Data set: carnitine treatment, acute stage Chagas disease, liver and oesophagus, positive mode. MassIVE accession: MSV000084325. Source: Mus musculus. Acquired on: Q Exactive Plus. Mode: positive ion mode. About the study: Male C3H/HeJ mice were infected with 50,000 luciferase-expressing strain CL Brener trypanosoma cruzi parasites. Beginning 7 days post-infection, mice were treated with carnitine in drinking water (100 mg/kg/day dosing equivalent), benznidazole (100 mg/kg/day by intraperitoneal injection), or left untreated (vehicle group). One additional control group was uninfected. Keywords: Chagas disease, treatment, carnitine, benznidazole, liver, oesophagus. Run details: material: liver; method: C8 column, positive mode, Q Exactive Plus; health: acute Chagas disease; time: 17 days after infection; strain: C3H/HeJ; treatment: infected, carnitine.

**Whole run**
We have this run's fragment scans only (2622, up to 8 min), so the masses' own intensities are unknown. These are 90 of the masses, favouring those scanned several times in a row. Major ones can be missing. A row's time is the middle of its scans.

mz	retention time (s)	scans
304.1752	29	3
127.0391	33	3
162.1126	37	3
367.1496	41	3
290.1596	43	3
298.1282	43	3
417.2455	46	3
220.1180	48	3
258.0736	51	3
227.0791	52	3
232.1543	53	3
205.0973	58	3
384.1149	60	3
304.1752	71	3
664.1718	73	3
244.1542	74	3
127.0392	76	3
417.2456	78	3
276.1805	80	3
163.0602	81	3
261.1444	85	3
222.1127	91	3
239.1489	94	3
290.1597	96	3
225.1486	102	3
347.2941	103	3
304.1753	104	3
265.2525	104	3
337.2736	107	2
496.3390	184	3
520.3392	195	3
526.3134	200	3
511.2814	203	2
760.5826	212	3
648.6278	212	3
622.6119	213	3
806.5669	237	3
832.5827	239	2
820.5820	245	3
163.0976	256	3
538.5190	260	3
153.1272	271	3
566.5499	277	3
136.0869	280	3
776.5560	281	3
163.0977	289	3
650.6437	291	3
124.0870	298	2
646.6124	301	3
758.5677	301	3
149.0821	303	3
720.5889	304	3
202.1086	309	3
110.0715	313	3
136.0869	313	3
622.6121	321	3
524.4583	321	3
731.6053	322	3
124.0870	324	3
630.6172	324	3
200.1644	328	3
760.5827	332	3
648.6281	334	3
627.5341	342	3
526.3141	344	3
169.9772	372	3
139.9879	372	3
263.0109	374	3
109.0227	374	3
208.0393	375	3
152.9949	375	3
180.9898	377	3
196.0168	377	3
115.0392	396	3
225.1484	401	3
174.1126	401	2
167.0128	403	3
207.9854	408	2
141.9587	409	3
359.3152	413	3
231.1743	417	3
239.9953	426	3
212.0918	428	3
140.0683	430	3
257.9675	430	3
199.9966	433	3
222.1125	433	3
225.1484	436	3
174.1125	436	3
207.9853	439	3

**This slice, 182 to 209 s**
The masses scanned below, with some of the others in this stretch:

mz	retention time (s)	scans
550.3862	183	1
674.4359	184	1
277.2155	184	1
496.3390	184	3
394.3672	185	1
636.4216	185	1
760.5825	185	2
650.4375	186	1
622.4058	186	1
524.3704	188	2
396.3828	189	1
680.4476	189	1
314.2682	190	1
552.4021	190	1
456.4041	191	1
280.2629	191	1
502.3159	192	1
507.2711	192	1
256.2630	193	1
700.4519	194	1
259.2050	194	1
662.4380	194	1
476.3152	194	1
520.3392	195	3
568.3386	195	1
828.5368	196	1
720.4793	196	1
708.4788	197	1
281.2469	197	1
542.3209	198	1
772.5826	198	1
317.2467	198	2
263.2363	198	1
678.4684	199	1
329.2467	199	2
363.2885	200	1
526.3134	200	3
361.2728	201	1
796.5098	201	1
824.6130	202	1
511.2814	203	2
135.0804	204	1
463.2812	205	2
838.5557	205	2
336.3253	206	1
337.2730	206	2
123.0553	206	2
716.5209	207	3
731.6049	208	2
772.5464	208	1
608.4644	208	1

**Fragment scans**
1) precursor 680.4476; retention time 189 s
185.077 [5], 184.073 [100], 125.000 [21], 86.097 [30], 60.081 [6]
The ion is C34H67NO10P+. Confidence 0.99. Likely class: Glycerophospholipids.
Peak assignments:
60.081 = C3H10N+
86.097 = C5H12N+
125.000 = C2H6O4P+
184.073 = C5H15NO4P+

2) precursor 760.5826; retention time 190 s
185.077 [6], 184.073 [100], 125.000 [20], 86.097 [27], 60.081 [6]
Fragments are those of a phosphatidylcholine. Mass fits PC 34:1, C42H82NO8P, as [M+H]+. Only the total of carbons and double bonds is known.
Peak assignments:
60.081 = C3H10N+
86.097 = C5H12N+
125.000 = C2H6O4P+
184.073 = C5H15NO4P+

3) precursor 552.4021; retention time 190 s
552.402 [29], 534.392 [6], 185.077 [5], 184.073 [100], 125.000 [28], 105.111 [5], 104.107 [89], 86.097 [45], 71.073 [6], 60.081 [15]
Fragments are those of a lysophosphatidylcholine. Mass fits LPC 20:0, C28H58NO7P, as [M+H]+. Branching and the place of the chain on the backbone are not determined.
Peak assignments:
60.081 = C3H10N+
86.097 = C5H12N+
104.107 = C5H14NO+
125.000 = C2H6O4P+
184.073 = C5H15NO4P+
534.392 = C28H57NO6P+ (H2O lost)
552.402 = C28H59NO7P+ precursor

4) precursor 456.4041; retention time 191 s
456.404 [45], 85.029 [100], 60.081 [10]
acylcarnitine; CAR 20:0; C27H53NO4; [M+H]+.
Peak assignments:
60.081 = C3H10N+
85.029 = C4H5O2+
456.404 = C27H54NO4+ precursor

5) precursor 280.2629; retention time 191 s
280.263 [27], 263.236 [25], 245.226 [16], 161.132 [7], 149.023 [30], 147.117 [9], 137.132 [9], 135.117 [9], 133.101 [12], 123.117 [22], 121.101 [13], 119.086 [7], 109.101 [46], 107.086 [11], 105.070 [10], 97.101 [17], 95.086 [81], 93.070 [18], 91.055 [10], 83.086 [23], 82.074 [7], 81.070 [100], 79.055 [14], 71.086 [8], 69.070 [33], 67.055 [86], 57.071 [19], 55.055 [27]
The ion is C18H34NO+. Confidence 1.00. Likely class: Fatty Acyls.
Peak assignments:
55.055 = C4H7+
57.071 = C4H9+
67.055 = C5H7+
69.070 = C5H9+
71.086 = C5H11+
79.055 = C6H7+
81.070 = C6H9+
83.086 = C6H11+
91.055 = C7H7+
93.070 = C7H9+
95.086 = C7H11+
97.101 = C7H13+
105.070 = C8H9+
107.086 = C8H11+
109.101 = C8H13+
119.086 = C9H11+
121.101 = C9H13+
123.117 = C9H15+
133.101 = C10H13+
135.117 = C10H15+
137.132 = C10H17+
147.117 = C11H15+
245.226 = C18H29+ (H2O + NH3 lost)
263.236 = C18H31O+ (NH3 lost)
280.263 = C18H34NO+ precursor

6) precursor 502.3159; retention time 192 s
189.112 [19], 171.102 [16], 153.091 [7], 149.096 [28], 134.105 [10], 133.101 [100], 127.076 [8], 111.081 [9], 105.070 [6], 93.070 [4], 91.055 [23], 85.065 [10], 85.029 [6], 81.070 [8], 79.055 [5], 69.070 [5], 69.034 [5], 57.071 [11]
Level 3: C29H40O6 | [M+NH4]+ | CCCc1ccc(C2OC(C(O)CO)C3OC(c4ccc(CCC)cc4)OC(CCC)C3O2)cc1 or isomer.
Peak assignments:
79.055 = C6H7+
85.065 = C5H9O+
91.055 = C7H7+
105.070 = C8H9+
133.101 = C10H13+
149.096 = C10H13O+
153.091 = C9H13O2+
171.102 = C9H15O3+
189.112 = C9H17O4+

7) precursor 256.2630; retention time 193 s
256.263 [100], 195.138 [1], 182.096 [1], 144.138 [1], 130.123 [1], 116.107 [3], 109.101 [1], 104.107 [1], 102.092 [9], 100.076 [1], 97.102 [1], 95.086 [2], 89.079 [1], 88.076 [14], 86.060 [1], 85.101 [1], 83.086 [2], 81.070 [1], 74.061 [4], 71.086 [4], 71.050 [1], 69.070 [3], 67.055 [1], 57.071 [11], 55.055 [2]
Palmitamide, C16H33NO, [M+H]+, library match (level 2). SMILES CCCCCCCCCCCCCCCC(N)=O In shorthand, FA 16:0 amide. The spectrum does not place double bonds or branches.
Peak assignments:
55.055 = C4H7+
57.071 = C4H9+
67.055 = C5H7+
69.070 = C5H9+
71.050 = C4H7O+
71.086 = C5H11+
74.061 = C3H8NO+
81.070 = C6H9+
83.086 = C6H11+
85.101 = C6H13+
86.060 = C4H8NO+
88.076 = C4H10NO+
95.086 = C7H11+
97.102 = C7H13+
100.076 = C5H10NO+
102.092 = C5H12NO+
116.107 = C6H14NO+
130.123 = C7H16NO+
256.263 = C16H34NO+ precursor

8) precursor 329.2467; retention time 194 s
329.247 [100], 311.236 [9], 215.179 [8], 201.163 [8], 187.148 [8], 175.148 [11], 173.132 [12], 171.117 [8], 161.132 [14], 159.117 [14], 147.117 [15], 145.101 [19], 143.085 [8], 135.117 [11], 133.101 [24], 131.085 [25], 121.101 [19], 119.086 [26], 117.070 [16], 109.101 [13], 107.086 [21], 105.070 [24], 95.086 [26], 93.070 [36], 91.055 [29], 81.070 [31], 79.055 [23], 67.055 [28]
The ion is C22H33O2+. Confidence 1.00.
Peak assignments:
67.055 = C5H7+
79.055 = C6H7+
81.070 = C6H9+
91.055 = C7H7+
93.070 = C7H9+
95.086 = C7H11+
105.070 = C8H9+
107.086 = C8H11+
109.101 = C8H13+
117.070 = C9H9+
119.086 = C9H11+
121.101 = C9H13+
131.085 = C10H11+
133.101 = C10H13+
135.117 = C10H15+
143.085 = C11H11+
145.101 = C11H13+
147.117 = C11H15+
159.117 = C12H15+
161.132 = C12H17+
171.117 = C13H15+
173.132 = C13H17+
175.148 = C13H19+
187.148 = C14H19+
201.163 = C15H21+
215.179 = C16H23+
311.236 = C22H31O+ (H2O lost)
329.247 = C22H33O2+ precursor

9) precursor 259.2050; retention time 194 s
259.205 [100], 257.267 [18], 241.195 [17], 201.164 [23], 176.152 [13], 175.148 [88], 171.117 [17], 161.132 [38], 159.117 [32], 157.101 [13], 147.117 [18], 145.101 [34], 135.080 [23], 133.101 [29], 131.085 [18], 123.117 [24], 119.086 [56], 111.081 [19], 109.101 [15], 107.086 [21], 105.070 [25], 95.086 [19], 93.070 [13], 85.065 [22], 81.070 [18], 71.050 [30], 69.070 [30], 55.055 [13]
The ion is C18H27O+. Confidence 1.00.
Peak assignments:
55.055 = C4H7+
69.070 = C5H9+
71.050 = C4H7O+
81.070 = C6H9+
85.065 = C5H9O+
93.070 = C7H9+
95.086 = C7H11+
105.070 = C8H9+
107.086 = C8H11+
109.101 = C8H13+
111.081 = C7H11O+
119.086 = C9H11+
123.117 = C9H15+
131.085 = C10H11+
133.101 = C10H13+
135.080 = C9H11O+
145.101 = C11H13+
147.117 = C11H15+
157.101 = C12H13+
159.117 = C12H15+
161.132 = C12H17+ (C6H10O lost)
171.117 = C13H15+ (C5H12O lost)
175.148 = C13H19+ (C5H8O lost)
201.164 = C15H21+ (C3H6O lost)
241.195 = C18H25+ (H2O lost)
259.205 = C18H27O+ precursor

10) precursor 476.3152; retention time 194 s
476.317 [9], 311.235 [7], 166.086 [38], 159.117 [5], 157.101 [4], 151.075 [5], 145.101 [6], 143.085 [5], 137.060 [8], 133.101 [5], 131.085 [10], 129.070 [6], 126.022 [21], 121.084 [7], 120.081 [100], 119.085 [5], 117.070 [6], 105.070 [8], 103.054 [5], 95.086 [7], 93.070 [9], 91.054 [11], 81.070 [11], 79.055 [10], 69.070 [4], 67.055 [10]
[M+H]+ of C31H41NO3. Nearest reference: FA 22:6 amide of phenylalanine; the fit is partial. The chain is known only by its carbons and double bonds.
Peak assignments:
67.055 = C5H7+
69.070 = C5H9+
79.055 = C6H7+
81.070 = C6H9+
91.054 = C7H7+
93.070 = C7H9+
95.086 = C7H11+
103.054 = C8H7+
105.070 = C8H9+
117.070 = C9H9+
119.085 = C9H11+
120.081 = C8H10N+
129.070 = C10H9+
131.085 = C10H11+
133.101 = C10H13+
143.085 = C11H11+
145.101 = C11H13+
157.101 = C12H13+
159.117 = C12H15+
166.086 = C9H12NO2+
476.317 = C31H42NO3+ precursor

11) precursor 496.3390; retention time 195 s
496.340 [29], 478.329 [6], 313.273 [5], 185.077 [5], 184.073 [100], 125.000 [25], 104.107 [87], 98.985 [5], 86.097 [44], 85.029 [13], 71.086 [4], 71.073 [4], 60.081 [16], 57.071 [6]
Fragments are those of a lysophosphatidylcholine. Mass fits LPC 16:0, C24H50NO7P, as [M+H]+. Branching and the place of the chain on the backbone are not determined.
Peak assignments:
57.071 = C4H9+
60.081 = C3H10N+
71.086 = C5H11+
85.029 = C4H5O2+
86.097 = C5H12N+
98.985 = H4O4P+
104.107 = C5H14NO+
125.000 = C2H6O4P+
184.073 = C5H15NO4P+
313.273 = C19H37O3+
478.329 = C24H49NO6P+ (H2O lost)
496.340 = C24H51NO7P+ precursor

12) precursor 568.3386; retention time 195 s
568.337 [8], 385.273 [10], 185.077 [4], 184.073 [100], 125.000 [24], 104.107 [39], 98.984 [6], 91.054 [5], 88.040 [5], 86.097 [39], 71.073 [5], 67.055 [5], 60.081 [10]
lysophosphatidylcholine; LPC 22:6; C30H50NO7P; [M+H]+. The chain is known only by its carbons and double bonds.
Peak assignments:
60.081 = C3H10N+
67.055 = C5H7+
86.097 = C5H12N+
88.040 = C3H6NO2+
91.054 = C7H7+
98.984 = H4O4P+
104.107 = C5H14NO+
125.000 = C2H6O4P+
184.073 = C5H15NO4P+
568.337 = C30H51NO7P+ precursor

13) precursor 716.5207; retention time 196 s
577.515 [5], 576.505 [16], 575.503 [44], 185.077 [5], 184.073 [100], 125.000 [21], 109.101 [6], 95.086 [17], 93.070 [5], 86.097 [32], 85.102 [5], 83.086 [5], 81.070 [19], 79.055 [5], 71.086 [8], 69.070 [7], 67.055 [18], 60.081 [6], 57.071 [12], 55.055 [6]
The ion is C39H75NO8P+. Confidence 0.99.
Peak assignments:
55.055 = C4H7+
57.071 = C4H9+
60.081 = C3H10N+
67.055 = C5H7+
69.070 = C5H9+
71.086 = C5H11+
79.055 = C6H7+
81.070 = C6H9+
83.086 = C6H11+
85.102 = C6H13+
86.097 = C5H12N+
93.070 = C7H9+
95.086 = C7H11+
109.101 = C8H13+
125.000 = C2H6O4P+
184.073 = C5H15NO4P+
575.503 = C37H67O4+

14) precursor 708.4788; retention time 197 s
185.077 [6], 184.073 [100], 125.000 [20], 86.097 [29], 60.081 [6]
The ion is C36H71NO10P+. Confidence 0.97.
Peak assignments:
60.081 = C3H10N+
86.097 = C5H12N+
125.000 = C2H6O4P+
184.073 = C5H15NO4P+

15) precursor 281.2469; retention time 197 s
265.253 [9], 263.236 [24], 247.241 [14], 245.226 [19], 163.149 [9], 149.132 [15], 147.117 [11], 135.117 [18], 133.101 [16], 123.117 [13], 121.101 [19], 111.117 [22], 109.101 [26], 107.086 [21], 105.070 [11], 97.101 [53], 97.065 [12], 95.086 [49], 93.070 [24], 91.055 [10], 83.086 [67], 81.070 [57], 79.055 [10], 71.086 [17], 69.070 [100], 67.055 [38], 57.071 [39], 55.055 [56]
The ion is C18H33O2+. Confidence 1.00.
Peak assignments:
55.055 = C4H7+
57.071 = C4H9+
67.055 = C5H7+
69.070 = C5H9+
71.086 = C5H11+
79.055 = C6H7+
81.070 = C6H9+
83.086 = C6H11+
91.055 = C7H7+
93.070 = C7H9+
95.086 = C7H11+
97.065 = C6H9O+
97.101 = C7H13+
105.070 = C8H9+
107.086 = C8H11+
109.101 = C8H13+
111.117 = C8H15+
121.101 = C9H13+
123.117 = C9H15+
133.101 = C10H13+
135.117 = C10H15+
147.117 = C11H15+
149.132 = C11H17+
163.149 = C12H19+
245.226 = C18H29+ (2 H2O lost)

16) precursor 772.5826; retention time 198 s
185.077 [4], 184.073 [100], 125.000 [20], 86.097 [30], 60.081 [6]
The ion is C43H83NO8P+. Confidence 0.99.
Peak assignments:
60.081 = C3H10N+
86.097 = C5H12N+
125.000 = C2H6O4P+
184.073 = C5H15NO4P+

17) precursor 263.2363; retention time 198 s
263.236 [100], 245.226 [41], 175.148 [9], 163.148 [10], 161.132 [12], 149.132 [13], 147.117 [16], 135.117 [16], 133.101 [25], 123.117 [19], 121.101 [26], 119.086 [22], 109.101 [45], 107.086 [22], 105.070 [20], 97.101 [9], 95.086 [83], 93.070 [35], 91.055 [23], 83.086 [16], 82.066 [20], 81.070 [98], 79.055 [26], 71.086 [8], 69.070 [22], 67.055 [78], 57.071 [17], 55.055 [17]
The ion is C18H31O+. Confidence 1.00.
Peak assignments:
55.055 = C4H7+
57.071 = C4H9+
67.055 = C5H7+
69.070 = C5H9+
71.086 = C5H11+
79.055 = C6H7+
81.070 = C6H9+
83.086 = C6H11+
91.055 = C7H7+
93.070 = C7H9+
95.086 = C7H11+
97.101 = C7H13+
105.070 = C8H9+
107.086 = C8H11+
109.101 = C8H13+
119.086 = C9H11+
121.101 = C9H13+
123.117 = C9H15+
133.101 = C10H13+
135.117 = C10H15+
147.117 = C11H15+
149.132 = C11H17+
161.132 = C12H17+
163.148 = C12H19+
175.148 = C13H19+ (C5H12O lost)
245.226 = C18H29+ (H2O lost)
263.236 = C18H31O+ precursor

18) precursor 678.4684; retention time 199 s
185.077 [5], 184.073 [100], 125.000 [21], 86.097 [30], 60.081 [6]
The ion is C35H69NO9P+. Confidence 0.98.
Peak assignments:
60.081 = C3H10N+
86.097 = C5H12N+
125.000 = C2H6O4P+
184.073 = C5H15NO4P+

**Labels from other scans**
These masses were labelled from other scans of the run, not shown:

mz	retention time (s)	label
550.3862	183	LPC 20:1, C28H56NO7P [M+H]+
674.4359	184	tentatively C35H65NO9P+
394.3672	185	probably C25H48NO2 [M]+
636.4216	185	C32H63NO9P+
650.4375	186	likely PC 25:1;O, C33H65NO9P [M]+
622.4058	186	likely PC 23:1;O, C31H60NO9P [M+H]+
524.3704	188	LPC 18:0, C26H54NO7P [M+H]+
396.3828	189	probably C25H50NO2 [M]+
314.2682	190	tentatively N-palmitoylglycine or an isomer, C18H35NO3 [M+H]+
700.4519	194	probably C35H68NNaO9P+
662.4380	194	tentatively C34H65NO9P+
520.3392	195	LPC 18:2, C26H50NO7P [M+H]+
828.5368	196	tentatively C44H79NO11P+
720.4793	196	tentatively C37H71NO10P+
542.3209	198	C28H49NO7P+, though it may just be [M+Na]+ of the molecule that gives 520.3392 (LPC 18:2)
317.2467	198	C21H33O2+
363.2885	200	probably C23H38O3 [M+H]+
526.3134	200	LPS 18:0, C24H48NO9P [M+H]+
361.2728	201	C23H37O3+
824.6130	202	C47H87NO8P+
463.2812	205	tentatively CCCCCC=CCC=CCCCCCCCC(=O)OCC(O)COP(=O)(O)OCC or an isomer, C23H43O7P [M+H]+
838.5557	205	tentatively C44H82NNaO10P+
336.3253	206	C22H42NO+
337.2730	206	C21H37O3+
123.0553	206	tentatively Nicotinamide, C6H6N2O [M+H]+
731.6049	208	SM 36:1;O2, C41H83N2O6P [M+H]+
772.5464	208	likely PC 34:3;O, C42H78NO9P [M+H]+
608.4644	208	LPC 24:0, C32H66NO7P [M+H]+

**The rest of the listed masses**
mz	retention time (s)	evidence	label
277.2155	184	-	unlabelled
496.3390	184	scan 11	LPC 16:0, C24H50NO7P [M+H]+
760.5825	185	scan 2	PC 34:1, C42H82NO8P [M+H]+
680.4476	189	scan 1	C34H67NO10P+
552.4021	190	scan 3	LPC 20:0, C28H58NO7P [M+H]+
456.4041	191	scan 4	CAR 20:0, C27H53NO4 [M+H]+
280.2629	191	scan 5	C18H34NO+
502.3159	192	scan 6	tentatively CCCc1ccc(C2OC(C(O)CO)C3OC(c4ccc(CCC)cc4)OC(CCC)C3O2)cc1 or an isomer, C29H40O6 [M+NH4]+
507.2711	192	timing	probably [M+Na]+ of the molecule that gives 502.3159 (C29H40O6)
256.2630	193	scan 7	putatively Palmitamide or an isomer, C16H33NO [M+H]+, usually a lab contaminant
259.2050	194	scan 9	C18H27O+
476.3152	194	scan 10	tentatively FA 22:6 amide of phenylalanine or an isomer, C31H41NO3 [M+H]+
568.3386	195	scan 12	LPC 22:6, C30H50NO7P [M+H]+
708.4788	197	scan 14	C36H71NO10P+
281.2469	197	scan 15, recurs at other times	C18H33O2+ (perhaps background, or a peak's tail)
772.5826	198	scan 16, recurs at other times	C43H83NO8P+ (perhaps background, or a peak's tail)
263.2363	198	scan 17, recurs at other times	C18H31O+ (perhaps background, or a peak's tail)
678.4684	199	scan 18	C35H69NO9P+
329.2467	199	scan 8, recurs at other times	C22H33O2+ (perhaps background, or a peak's tail)
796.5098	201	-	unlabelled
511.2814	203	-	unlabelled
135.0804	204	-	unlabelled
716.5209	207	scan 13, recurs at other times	C39H75NO8P+ (perhaps background, or a peak's tail)

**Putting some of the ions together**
- At 192 s, 2 masses probably come from one molecule, tentatively CCCc1ccc(C2OC(C(O)CO)C3OC(c4ccc(CCC)cc4)OC(CCC)C3O2)cc1 or an isomer (C29H40O6): 502.3159 [M+NH4]+ and 507.2711 [M+Na]+.